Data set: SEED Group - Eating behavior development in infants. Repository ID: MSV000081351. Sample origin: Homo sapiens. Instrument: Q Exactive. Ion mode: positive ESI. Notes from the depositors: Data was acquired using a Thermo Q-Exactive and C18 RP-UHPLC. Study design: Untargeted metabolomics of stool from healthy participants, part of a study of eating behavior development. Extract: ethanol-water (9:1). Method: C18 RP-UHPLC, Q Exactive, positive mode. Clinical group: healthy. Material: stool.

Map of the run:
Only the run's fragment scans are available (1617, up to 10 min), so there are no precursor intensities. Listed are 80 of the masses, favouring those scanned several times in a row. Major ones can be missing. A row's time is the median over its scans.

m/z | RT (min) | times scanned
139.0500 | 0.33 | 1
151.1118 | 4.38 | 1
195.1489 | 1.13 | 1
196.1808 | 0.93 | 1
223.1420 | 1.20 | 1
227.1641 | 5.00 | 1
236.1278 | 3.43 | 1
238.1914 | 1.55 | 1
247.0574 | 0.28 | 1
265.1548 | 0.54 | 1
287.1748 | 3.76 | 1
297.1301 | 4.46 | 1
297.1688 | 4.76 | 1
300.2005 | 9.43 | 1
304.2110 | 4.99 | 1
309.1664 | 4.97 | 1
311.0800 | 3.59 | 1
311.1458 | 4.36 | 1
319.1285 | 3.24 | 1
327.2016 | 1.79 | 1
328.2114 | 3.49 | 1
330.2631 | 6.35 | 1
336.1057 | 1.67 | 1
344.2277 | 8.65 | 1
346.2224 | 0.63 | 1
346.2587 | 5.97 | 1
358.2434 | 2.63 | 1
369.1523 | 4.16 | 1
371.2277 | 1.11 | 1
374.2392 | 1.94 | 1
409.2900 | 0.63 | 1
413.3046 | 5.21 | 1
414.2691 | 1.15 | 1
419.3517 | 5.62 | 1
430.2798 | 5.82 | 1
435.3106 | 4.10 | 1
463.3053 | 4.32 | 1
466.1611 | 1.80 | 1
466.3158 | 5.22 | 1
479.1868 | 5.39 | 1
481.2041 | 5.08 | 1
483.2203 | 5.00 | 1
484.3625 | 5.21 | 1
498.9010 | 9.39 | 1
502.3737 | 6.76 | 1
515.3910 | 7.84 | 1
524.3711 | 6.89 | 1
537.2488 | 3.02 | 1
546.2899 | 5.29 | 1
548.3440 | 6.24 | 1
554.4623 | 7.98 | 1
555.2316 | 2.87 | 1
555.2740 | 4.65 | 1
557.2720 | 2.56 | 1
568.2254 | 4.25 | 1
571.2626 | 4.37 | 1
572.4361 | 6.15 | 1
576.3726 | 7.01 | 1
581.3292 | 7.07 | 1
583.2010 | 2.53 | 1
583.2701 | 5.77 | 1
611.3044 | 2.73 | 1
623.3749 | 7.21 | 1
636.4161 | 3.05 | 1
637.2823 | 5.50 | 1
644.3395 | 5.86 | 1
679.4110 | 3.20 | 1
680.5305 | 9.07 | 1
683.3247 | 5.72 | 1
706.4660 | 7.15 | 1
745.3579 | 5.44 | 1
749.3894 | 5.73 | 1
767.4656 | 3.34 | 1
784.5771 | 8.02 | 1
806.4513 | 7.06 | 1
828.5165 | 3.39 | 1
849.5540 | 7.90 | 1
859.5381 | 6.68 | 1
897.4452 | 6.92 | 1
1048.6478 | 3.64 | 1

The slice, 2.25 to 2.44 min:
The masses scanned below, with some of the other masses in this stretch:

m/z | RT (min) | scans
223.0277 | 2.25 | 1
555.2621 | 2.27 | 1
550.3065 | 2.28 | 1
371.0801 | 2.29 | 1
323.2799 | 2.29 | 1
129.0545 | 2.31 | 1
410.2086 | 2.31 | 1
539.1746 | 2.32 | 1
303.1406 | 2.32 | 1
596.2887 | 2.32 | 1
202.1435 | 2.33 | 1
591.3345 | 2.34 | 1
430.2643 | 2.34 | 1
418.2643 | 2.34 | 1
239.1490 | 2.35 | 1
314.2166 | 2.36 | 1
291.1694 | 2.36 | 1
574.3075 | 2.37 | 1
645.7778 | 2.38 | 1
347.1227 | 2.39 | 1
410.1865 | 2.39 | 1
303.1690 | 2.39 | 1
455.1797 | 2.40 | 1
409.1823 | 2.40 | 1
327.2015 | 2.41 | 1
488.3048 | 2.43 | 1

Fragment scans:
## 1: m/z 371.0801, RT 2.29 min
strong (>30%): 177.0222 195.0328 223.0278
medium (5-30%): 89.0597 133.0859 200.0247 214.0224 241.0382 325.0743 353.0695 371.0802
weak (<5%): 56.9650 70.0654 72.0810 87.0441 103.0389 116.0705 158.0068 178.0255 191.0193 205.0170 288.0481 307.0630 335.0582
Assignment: Likely metal adduct ion. A better scan would help confirm this. Confidence 0.77.

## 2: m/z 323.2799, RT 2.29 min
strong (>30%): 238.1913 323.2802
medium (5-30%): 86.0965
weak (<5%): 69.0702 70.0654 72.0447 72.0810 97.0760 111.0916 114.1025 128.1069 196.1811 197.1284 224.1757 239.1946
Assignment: Best ion formula, uncertain: C18H35N4O+. Confidence 0.53.
Fragment ions:
  323.2802: precursor
  238.1913: C13H24N3O+ (loss of C5H11N)
  224.1757: C12H22N3O+ (loss of C6H13N)
  128.1069: C7H14NO+ (loss of C11H21N3)
  111.0916: C6H11N2+
  97.0760: C5H9N2+
  86.0965: C5H12N+
  70.0654: C4H8N+

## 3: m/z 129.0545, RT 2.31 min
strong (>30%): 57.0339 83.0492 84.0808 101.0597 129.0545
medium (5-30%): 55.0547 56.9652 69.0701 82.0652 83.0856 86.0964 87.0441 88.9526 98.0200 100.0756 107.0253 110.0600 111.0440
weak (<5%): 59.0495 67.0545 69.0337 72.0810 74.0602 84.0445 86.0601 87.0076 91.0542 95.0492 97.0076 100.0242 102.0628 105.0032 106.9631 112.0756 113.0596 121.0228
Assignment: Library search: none. No confident formula. Precursor loses H2O to 111.0440, CO to 101.0597, CH2O2 to 83.0492, C2H2O3 to 55.0547. By mass alone: 111.0440 C6H7O2+, 101.0597 C5H9O2+, 91.0542 C7H7+, 87.0441 C4H7O2+, 84.0445 C4H6NO+, 83.0492 C5H7O+, 69.0701 C5H9+, 69.0337 C4H5O+, 59.0495 C3H7O+, 57.0339 C3H5O+, 55.0547 C4H7+.

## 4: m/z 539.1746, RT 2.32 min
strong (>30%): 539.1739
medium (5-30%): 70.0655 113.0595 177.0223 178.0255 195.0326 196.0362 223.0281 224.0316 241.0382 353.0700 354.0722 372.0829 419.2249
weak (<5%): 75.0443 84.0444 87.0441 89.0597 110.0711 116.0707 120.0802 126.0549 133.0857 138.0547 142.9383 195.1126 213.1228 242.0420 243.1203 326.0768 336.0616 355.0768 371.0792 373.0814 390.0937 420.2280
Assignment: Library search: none. No confident formula. By mass alone: 126.0549 C6H8NO2+, 116.0707 C5H10NO2+, 89.0597 C4H9O2+, 87.0441 C4H7O2+, 70.0655 C4H8N+.

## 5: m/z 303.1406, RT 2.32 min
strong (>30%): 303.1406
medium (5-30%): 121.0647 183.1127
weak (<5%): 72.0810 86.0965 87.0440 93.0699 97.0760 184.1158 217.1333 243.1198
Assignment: The ion is C12H24NaO7+. Another ion of the same compound would help confirm this.

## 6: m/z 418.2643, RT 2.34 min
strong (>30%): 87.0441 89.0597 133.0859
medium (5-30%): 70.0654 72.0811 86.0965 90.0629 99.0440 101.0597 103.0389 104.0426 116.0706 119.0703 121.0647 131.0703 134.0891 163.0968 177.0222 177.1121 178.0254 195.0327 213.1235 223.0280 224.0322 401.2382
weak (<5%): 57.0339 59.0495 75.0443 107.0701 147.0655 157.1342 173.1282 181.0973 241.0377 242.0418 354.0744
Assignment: The ion is C17H40NO10+. Confidence 0.99.
Fragment ions:
  401.2382: C17H37O10+ (loss of NH3)
  177.1121: C8H17O4+
  163.0968: C7H15O4+
  147.0655: C6H11O4+
  131.0703: C6H11O3+
  121.0647: C8H9O+
  119.0703: C5H11O3+
  103.0389: C4H7O3+
  101.0597: C5H9O2+
  99.0440: C5H7O2+
  89.0597: C4H9O2+
  87.0441: C4H7O2+
  75.0443: C3H7O2+
  57.0339: C3H5O+

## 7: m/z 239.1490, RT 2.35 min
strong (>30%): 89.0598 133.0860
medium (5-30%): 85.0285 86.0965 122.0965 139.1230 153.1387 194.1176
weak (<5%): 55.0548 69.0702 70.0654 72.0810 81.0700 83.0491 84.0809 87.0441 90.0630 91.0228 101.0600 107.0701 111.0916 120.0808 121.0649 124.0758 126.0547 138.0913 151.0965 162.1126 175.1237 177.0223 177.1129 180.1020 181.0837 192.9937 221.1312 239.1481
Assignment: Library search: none. No confident formula. By mass alone: 153.1387 C9H17N2+, 139.1230 C8H15N2+, 122.0965 C8H12N+, 89.0598 C4H9O2+, 86.0965 C5H12N+.

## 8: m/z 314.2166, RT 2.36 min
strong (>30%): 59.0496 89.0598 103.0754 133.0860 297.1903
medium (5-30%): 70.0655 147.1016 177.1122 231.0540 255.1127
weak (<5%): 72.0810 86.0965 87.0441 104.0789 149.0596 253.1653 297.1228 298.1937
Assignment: Likely hexaethylene glycol monomethyl ether, COCCOCCOCCOCCOCCOCCO (C13H28O7, [M+NH4]+). Confidence 0.78. Likely class: Organooxygen compounds.
Ranked candidates for C13H28O7 [M+NH4]+:
  hexaethylene glycol monomethyl ether, COCCOCCOCCOCCOCCOCCO (0.78)
  none of these (0.22)
Fragment ions:
  297.1903: C13H29O7+ (loss of NH3)
  147.1016: C7H15O3+ from *CCOCCOCCOC
  103.0754: C5H11O2+ from *CCOCCOC
  89.0598: C4H9O2+
  87.0441: C4H7O2+
  59.0496: C3H7O+

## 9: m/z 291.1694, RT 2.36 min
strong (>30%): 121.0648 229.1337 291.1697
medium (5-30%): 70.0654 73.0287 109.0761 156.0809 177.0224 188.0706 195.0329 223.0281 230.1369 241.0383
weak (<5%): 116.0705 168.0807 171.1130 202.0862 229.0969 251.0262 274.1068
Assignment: Best ion formula, uncertain: C16H23N2O3+. A better scan would help confirm this. Confidence 0.57.
Fragment ions:
  291.1697: precursor
  229.1337: C14H17N2O+ (loss of C2H6O2)
  229.0969: C13H13N2O2+
  202.0862: C12H12NO2+ (loss of C4H11NO)
  188.0706: C11H10NO2+ (loss of C5H13NO)
  156.0809: C11H10N+ (loss of C5H13NO3)
  121.0648: C8H9O+ (loss of C8H14N2O2)
  109.0761: C6H9N2+ (loss of C10H14O3)
  73.0287: C3H5O2+
  70.0654: C4H8N+

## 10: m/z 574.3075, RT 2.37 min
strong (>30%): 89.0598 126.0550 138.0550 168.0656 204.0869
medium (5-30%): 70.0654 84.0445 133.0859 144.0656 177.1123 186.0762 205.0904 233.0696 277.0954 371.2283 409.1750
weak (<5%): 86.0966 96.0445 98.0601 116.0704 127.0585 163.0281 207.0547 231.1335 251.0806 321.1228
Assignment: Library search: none. No confident formula. By mass alone: 168.0656 C8H10NO3+, 144.0656 C6H10NO3+, 138.0550 C7H8NO2+, 126.0550 C6H8NO2+, 89.0598 C4H9O2+, 84.0445 C4H6NO+, 70.0654 C4H8N+.

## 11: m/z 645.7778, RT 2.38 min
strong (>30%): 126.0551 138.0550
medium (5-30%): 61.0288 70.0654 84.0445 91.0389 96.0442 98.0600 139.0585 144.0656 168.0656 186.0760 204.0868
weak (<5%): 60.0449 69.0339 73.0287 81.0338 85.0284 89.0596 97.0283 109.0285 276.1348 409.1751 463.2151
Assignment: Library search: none. No confident formula. By mass alone: 168.0656 C8H10NO3+, 144.0656 C6H10NO3+, 138.0550 C7H8NO2+, 126.0551 C6H8NO2+, 98.0600 C5H8NO+, 91.0389 C3H7O3+, 84.0445 C4H6NO+, 70.0654 C4H8N+, 61.0288 C2H5O2+.

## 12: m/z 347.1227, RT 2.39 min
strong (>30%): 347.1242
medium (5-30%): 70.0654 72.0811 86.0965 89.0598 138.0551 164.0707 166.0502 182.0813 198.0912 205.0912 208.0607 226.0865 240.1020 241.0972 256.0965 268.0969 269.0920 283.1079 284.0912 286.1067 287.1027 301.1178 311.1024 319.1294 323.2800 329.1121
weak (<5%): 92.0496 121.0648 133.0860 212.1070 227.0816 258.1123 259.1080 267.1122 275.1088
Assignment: Best ion formula, uncertain: C17H19N2O6+. Confidence 0.84.
Fragment ions:
  347.1242: precursor
  329.1121: C17H17N2O5+ (loss of H2O)
  319.1294: C16H19N2O5+ (loss of CO)
  311.1024: C17H15N2O4+ (loss of 2 H2O)
  301.1178: C16H17N2O4+ (loss of CH2O2)
  287.1027: C15H15N2O4+ (loss of C2H4O2)
  286.1067: C16H16NO4+ (loss of CH3NO2)
  284.0912: C16H14NO4+ (loss of CH5NO2)
  283.1079: C16H15N2O3+ (loss of CH2O2 + H2O)
  269.0920: C15H13N2O3+ (loss of C2H6O3)
  268.0969: C16H14NO3+ (loss of CH5NO3)
  267.1122: C16H15N2O2+ (loss of CH4O4)
  259.1080: C14H15N2O3+ (loss of C3H4O3)
  258.1123: C15H16NO3+ (loss of C2H3NO3)
  256.0965: C15H14NO3+ (loss of C2H5NO3)
  241.0972: C14H13N2O2+ (loss of C3H6O4)
  240.1020: C15H14NO2+ (loss of C2H5NO4)
  227.0816: C13H11N2O2+ (loss of C4H8O4)
  226.0865: C14H12NO2+ (loss of C3H7NO4)
  212.1070: C14H14NO+ (loss of C3H5NO5)
  208.0607: C10H10NO4+ (loss of C7H9NO2)
  198.0912: C13H12NO+ (loss of C4H7NO5)
  182.0813: C9H12NO3+ (loss of C8H7NO3)
  166.0502: C8H8NO3+ (loss of C9H11NO3)
  164.0707: C9H10NO2+ (loss of C8H9NO4)
  138.0551: C7H8NO2+
  121.0648: C8H9O+
  92.0496: C6H6N+
  89.0598: C4H9O2+
  86.0965: C5H12N+
  72.0811: C4H10N+
  70.0654: C4H8N+

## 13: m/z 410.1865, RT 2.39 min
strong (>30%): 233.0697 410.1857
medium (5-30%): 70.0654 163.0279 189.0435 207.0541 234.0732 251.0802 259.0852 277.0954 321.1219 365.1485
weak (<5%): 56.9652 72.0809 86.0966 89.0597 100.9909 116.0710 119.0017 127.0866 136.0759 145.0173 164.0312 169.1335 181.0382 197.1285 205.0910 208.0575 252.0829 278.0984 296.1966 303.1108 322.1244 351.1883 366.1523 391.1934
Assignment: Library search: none. No confident formula. By mass alone: 169.1335 C9H17N2O+, 136.0759 C8H10NO+, 89.0597 C4H9O2+, 70.0654 C4H8N+.

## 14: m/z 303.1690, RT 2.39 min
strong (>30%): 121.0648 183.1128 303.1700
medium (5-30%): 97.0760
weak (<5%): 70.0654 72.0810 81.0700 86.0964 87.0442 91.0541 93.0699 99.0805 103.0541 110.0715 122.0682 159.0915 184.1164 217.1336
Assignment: Likely formula C17H22N2O3 ([M+H]+, ion C17H23N2O3+). Confidence 0.77.
Fragment ions:
  303.1700: precursor
  217.1336: C13H17N2O+ (loss of C4H6O2)
  183.1128: C9H15N2O2+ (loss of C8H8O)
  121.0648: C8H9O+ (loss of C9H14N2O2)
  97.0760: C5H9N2+
  93.0699: C7H9+
  87.0442: C4H7O2+
  70.0654: C4H8N+

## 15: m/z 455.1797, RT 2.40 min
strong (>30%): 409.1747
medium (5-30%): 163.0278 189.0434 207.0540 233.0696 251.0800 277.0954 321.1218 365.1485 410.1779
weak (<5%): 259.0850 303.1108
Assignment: Likely metal adduct ion. Confidence 0.56.

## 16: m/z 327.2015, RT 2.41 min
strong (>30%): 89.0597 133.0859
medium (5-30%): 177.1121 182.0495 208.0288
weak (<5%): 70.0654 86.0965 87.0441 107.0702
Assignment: [M+H]+ of C14H30O8: heptaethylene glycol, OCCOCCOCCOCCOCCOCCOCCO. Confidence 0.96. Likely class: Organooxygen compounds.
Ranked candidates for C14H30O8 [M+H]+:
  heptaethylene glycol, OCCOCCOCCOCCOCCOCCOCCO (0.96)
  none of these (0.04)
Fragment ions:
  177.1121: C8H17O4+ from *CCOCCOCCOCCO
  89.0597: C4H9O2+ from *CCOCCO
  87.0441: C4H7O2+

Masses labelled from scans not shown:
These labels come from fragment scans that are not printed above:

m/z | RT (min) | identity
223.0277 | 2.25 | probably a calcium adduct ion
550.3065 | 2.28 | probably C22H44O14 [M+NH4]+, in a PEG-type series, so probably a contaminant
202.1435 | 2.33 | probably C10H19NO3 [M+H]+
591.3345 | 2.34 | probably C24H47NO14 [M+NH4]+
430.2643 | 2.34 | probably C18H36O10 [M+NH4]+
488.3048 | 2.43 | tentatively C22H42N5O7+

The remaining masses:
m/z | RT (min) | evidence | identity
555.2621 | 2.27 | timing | probably [M+Na]+ of the molecule that gives 550.3065 (C22H44O14), in a PEG-type series, so probably a contaminant
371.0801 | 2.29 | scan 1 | probably a metal adduct ion
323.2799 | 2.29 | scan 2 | tentatively C18H35N4O+
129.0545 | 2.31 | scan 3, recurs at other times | unlabelled (perhaps background, or a peak's tail)
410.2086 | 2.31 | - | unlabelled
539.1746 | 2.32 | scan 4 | unlabelled
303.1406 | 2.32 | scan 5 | probably C12H24NaO7+
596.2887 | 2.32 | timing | probably [M+Na]+ of the molecule that gives 591.3345 (C24H47NO14)
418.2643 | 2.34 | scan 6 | C17H40NO10+
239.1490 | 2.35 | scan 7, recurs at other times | unlabelled (perhaps background, or a peak's tail)
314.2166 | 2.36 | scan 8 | likely hexaethylene glycol monomethyl ether, C13H28O7 [M+NH4]+, usually a lab contaminant
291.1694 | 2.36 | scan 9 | tentatively C16H23N2O3+
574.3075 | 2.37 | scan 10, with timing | probably [M+H]+ of the molecule that gives 591.3345 (C24H47NO14)
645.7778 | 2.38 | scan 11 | unlabelled
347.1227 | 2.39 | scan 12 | tentatively C17H19N2O6+
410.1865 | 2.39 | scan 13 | unlabelled
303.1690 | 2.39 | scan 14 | probably C17H22N2O3 [M+H]+
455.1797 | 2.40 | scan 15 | probably a metal adduct ion
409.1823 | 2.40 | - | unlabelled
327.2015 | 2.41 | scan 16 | heptaethylene glycol, C14H30O8 [M+H]+, usually a lab contaminant

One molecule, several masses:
- At 2.28 min, 2 masses probably come from one molecule, C22H44O14, in a PEG-type series, so probably a contaminant: 550.3065 [M+NH4]+ and 555.2621 [M+Na]+.
- At 2.34 min, 3 masses probably come from one molecule, C24H47NO14: 591.3345 [M+NH4]+, 574.3075 [M+H]+ and 596.2887 [M+Na]+.